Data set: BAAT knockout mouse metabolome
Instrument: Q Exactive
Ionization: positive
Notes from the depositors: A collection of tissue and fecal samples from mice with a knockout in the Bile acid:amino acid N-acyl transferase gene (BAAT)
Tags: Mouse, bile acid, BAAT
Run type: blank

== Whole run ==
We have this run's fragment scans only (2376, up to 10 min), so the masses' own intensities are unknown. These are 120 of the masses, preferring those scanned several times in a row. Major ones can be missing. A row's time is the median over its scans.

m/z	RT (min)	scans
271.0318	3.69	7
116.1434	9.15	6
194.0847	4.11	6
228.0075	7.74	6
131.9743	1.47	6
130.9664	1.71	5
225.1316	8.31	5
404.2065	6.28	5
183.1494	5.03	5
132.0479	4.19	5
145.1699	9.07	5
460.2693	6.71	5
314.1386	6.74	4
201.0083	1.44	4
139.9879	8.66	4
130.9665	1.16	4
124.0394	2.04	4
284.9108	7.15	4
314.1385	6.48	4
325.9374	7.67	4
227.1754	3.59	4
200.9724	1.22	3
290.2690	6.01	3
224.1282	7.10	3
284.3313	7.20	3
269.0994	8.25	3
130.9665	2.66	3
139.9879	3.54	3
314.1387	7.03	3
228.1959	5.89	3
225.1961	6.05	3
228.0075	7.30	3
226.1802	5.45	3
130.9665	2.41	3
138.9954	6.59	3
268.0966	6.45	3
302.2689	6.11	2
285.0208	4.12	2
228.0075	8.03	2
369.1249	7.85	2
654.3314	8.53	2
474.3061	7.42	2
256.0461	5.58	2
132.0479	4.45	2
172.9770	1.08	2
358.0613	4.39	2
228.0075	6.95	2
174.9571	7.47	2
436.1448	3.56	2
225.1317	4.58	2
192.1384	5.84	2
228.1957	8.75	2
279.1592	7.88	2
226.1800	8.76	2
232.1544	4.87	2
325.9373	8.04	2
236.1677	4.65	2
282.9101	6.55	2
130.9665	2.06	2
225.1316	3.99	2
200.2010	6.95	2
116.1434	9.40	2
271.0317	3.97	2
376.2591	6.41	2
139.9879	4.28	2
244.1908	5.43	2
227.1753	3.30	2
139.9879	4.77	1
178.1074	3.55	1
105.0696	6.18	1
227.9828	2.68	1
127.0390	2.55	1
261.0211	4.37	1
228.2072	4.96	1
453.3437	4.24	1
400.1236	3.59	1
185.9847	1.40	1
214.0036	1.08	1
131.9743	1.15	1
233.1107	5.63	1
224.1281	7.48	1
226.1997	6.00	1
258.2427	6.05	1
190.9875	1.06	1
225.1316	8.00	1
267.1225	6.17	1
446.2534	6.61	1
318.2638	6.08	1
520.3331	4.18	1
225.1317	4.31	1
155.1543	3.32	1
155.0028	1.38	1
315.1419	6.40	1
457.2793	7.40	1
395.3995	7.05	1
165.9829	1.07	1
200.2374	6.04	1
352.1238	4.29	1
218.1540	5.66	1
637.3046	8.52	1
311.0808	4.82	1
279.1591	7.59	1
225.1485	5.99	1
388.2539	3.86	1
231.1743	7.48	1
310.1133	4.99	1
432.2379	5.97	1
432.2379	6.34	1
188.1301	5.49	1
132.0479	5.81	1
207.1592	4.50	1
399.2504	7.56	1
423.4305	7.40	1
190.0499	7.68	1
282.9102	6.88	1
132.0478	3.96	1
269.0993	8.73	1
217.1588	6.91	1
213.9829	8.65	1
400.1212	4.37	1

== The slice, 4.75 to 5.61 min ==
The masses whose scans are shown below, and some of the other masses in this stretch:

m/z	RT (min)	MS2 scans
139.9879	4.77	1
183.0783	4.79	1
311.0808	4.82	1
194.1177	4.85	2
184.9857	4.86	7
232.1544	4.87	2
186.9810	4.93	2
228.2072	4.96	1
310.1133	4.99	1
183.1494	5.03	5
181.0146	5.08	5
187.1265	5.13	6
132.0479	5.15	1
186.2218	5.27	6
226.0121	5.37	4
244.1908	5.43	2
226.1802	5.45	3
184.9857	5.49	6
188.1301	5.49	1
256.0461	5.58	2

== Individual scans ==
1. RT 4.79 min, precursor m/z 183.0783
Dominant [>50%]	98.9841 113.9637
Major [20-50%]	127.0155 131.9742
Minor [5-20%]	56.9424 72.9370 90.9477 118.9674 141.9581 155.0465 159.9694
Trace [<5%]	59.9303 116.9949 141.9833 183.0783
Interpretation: Composition C6H16O4P+; not identified further. This scan alone may not settle the call. Some main peaks are unassigned, so the spectrum may be mixed.

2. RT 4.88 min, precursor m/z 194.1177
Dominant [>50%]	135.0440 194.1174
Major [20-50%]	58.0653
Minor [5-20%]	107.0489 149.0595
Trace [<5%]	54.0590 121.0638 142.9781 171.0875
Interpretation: Tentatively (4-carboxyphenyl)methyl-trimethylazanium, C[N+](C)(C)Cc1ccc(C(=O)O)cc1 (C11H16NO2, [M]+).
Annotated peaks: 194.1174: C11H16NO2+ precursor; 149.0595: C9H9O2+ (C2H7N lost); 135.0440: C8H7O2+ (C3H9N lost); 121.0638: C8H9O+ (C3H7NO lost); 107.0489: C7H7O+ (C4H9NO lost); 58.0653: C3H8N+ (C8H8O2 lost)
Chance of each structure for C11H16NO2 [M]+: 0.57 (4-carboxyphenyl)methyl-trimethylazanium, C[N+](C)(C)Cc1ccc(C(=O)O)cc1; 0.06 (3-carboxyphenyl)methyl-trimethylazanium, C[N+](C)(C)Cc1cccc(C(=O)O)c1; 0.37 not listed

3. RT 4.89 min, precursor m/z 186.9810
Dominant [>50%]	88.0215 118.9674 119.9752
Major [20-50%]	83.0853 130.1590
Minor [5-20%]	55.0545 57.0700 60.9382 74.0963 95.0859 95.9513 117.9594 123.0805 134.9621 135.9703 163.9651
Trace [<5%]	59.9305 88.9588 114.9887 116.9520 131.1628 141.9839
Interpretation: Likely inorganic or metal-containing ion.

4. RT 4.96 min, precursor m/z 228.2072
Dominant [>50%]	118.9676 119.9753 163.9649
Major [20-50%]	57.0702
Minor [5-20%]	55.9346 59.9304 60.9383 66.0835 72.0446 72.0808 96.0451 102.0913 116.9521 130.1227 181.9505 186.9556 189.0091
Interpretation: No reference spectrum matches. Formula: undetermined. Fragments with one fitting formula: 130.1227 C7H16NO+, 102.0913 C5H12NO+, 72.0808 C4H10N+, 72.0446 C3H6NO+, 57.0702 C4H9+.

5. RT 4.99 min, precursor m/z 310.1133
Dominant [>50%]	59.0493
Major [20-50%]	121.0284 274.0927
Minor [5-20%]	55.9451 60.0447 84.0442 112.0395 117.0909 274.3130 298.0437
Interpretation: Tentatively N-acetylneuraminate, CC(=O)NC1C(O)CC(O)(C(=O)O)OC1C(O)C(O)CO or a related isomer (C11H19NO9, [M+H]+). Likely class: Organooxygen compounds. This scan alone may not settle the call.
Annotated peaks: 274.0927: C11H16NO7+ (2 H2O lost); 121.0284: C7H5O2+; 117.0909: C6H13O2+ (C5H7NO7 lost); 112.0395: C5H6NO2+ (C6H14O7 lost); 84.0442: C4H6NO+; 60.0447: C2H6NO+; 59.0493: C3H7O+
Chance of each structure for C11H19NO9 [M+H]+: 0.34 N-acetylneuraminate, CC(=O)NC1C(O)CC(O)(C(=O)O)OC1C(O)C(O)CO; 0.14 Aceneuramic acid, CC(=O)NC(C(O)CC(=O)C(=O)O)C(O)C(O)C(O)CO; 0.06 CC(=O)NC(C(O)C(O)CO)C1OC(O)(C(=O)O)CC1O; 0.06 CC(=O)NC1C(O)CC2(OC1C(O)C(O)CO)OC2(O)O; 0.05 CC(=O)NC1C(O)CC(O)(C(=O)O)OC(C(O)CO)C1O; 0.35 not listed

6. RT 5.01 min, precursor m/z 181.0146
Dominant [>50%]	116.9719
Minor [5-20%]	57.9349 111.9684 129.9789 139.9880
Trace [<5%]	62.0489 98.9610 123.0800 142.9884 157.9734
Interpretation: Likely inorganic or metal-containing ion.

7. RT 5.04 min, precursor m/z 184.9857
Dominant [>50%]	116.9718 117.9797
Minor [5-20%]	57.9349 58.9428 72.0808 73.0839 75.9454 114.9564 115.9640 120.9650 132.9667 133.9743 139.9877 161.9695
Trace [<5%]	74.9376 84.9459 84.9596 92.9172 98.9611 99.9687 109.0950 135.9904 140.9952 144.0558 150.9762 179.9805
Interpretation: Likely inorganic or metal-containing ion.

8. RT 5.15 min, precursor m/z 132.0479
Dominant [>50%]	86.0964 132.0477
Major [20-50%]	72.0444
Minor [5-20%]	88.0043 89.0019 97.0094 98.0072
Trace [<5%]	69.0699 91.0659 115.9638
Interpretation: Composition C5H10NOS+; not identified further. May be an in-source fragment. Some main peaks are unassigned, so the spectrum may be mixed.

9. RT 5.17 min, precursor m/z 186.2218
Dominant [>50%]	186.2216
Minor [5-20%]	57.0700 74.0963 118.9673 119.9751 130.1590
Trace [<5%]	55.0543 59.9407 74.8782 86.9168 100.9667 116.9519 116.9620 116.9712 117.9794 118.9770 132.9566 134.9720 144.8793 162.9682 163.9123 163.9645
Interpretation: Composition C12H28N+; not identified further.

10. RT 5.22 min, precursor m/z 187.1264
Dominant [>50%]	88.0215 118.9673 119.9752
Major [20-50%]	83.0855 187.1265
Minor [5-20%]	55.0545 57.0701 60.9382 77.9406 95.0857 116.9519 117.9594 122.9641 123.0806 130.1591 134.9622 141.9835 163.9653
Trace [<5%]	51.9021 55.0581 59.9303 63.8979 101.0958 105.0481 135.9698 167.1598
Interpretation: [M+H]+ of C9H18N2S, probably 3-cyclohexyl-1,1-dimethylthiourea, CN(C)C(=S)NC1CCCCC1.

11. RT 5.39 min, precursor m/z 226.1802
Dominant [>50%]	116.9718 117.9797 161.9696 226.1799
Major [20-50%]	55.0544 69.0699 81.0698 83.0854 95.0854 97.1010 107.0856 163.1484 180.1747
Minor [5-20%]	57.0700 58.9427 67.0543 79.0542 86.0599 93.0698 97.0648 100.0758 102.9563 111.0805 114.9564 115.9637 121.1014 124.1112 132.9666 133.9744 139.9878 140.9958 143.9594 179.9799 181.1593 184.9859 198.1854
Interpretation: Composition C13H24NO2+; not identified further. This scan alone may not settle the call.
Annotated peaks: 226.1799: C13H24NO2+ precursor; 198.1854: C12H24NO+ (CO lost); 181.1593: C12H21O+ (CH3NO lost); 180.1747: C12H22N+ (CH2O2 lost); 163.1484: C12H19+ (CH5NO2 lost); 124.1112: C8H14N+ (C5H10O2 lost); 121.1014: C9H13+ (C4H11NO2 lost); 111.0805: C7H11O+ (C6H13NO lost); 107.0856: C8H11+ (C5H13NO2 lost); 100.0758: C5H10NO+ (C8H14O lost); 97.1010: C7H13+ (C6H11NO2 lost); 97.0648: C6H9O+ (C7H15NO lost); 95.0854: C7H11+ (C6H13NO2 lost); 93.0698: C7H9+ (C6H15NO2 lost); 86.0599: C4H8NO+ (C9H16O lost); 83.0854: C6H11+ (C7H13NO2 lost); 81.0698: C6H9+ (C7H15NO2 lost); 79.0542: C6H7+ (C7H17NO2 lost); 69.0699: C5H9+ (C8H15NO2 lost); 67.0543: C5H7+ (C8H17NO2 lost); 57.0700: C4H9+ (C9H15NO2 lost); 55.0544: C4H7+ (C9H17NO2 lost)

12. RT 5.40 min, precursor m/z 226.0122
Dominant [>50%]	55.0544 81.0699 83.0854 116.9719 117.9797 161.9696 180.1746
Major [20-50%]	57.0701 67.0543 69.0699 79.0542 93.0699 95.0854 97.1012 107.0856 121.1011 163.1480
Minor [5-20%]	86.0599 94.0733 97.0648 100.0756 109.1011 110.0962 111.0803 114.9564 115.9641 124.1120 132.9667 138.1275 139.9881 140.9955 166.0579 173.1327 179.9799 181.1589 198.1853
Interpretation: Likely inorganic or metal-containing ion. This scan alone may not settle the call.

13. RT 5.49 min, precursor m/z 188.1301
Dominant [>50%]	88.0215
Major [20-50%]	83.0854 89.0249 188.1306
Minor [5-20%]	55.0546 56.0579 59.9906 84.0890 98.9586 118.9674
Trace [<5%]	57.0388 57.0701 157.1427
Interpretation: Tentatively 3-cyclohexyl-1,1-dimethylthiourea, CN(C)C(=S)NC1CCCCC1 (C9H18N2S, [M+H]+). The selected precursor is its M+1 isotope peak.

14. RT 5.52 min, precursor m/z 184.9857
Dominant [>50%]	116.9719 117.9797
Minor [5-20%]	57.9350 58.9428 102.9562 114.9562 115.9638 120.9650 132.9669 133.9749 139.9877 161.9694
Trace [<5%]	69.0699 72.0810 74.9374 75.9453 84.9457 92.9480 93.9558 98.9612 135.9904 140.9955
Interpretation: Likely inorganic or metal-containing ion.

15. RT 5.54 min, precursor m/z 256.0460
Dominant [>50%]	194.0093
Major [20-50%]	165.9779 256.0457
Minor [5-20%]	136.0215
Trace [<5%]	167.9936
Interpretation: [M+H]+ of C11H13NO2S2, probably 2-[2-(1,3-benzothiazol-2-ylsulfanyl)ethoxy]ethanol, OCCOCCSc1nc2ccccc2s1.
Annotated peaks: 256.0457: C11H14NO2S2+ precursor; 194.0093: C9H8NS2+ (*CCSc1nc2ccccc2s1); 167.9936: C7H6NS2+ (*Sc1nc2ccccc2s1); 165.9779: C7H4NS2+ (*Sc1nc2ccccc2s1); 136.0215: C7H6NS+ (*c1nc2ccccc2s1)
Chance of each structure for C11H13NO2S2 [M+H]+: 0.79 2-[2-(1,3-benzothiazol-2-ylsulfanyl)ethoxy]ethanol, OCCOCCSc1nc2ccccc2s1; 0.21 not listed

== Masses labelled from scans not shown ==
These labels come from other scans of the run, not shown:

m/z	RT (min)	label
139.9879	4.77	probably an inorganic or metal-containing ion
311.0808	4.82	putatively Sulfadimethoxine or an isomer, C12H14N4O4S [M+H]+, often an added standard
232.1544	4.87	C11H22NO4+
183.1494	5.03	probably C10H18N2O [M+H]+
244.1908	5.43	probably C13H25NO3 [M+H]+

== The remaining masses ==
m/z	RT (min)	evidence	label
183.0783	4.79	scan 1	probably C6H16O4P+ (the spectrum may be mixed)
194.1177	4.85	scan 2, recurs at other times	tentatively (4-carboxyphenyl)methyl-trimethylazanium, C11H16NO2 [M]+, usually a lab contaminant (perhaps background, or a peak's tail)
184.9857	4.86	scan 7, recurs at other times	probably an inorganic or metal-containing ion (perhaps background, or a peak's tail)
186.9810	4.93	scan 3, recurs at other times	probably an inorganic or metal-containing ion (perhaps background, or a peak's tail)
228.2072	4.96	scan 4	unknown
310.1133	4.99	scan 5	tentatively N-acetylneuraminate or an isomer, C11H19NO9 [M+H]+
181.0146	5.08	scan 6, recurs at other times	probably an inorganic or metal-containing ion (perhaps background, or a peak's tail)
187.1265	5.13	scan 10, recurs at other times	likely 3-cyclohexyl-1,1-dimethylthiourea, C9H18N2S [M+H]+ (perhaps background, or a peak's tail)
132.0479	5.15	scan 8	probably C5H10NOS+ (the spectrum may be mixed)
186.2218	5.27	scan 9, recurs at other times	probably C12H28N+ (perhaps background, or a peak's tail)
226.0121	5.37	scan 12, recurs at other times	probably an inorganic or metal-containing ion (perhaps background, or a peak's tail)
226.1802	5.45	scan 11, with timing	probably [M+H-H2O]+ of the molecule that gives 244.1908 (C13H25NO3)
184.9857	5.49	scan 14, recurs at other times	probably an inorganic or metal-containing ion (perhaps background, or a peak's tail)
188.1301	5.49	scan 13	perhaps an isotope peak of C9H19N2S+
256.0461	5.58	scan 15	likely 2-[2-(1,3-benzothiazol-2-ylsulfanyl)ethoxy]ethanol, C11H13NO2S2 [M+H]+, usually a lab contaminant

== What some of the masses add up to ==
- At 5.43 min, 2 masses probably come from one molecule, C13H25NO3: 244.1908 [M+H]+ and 226.1802 [M+H-H2O]+.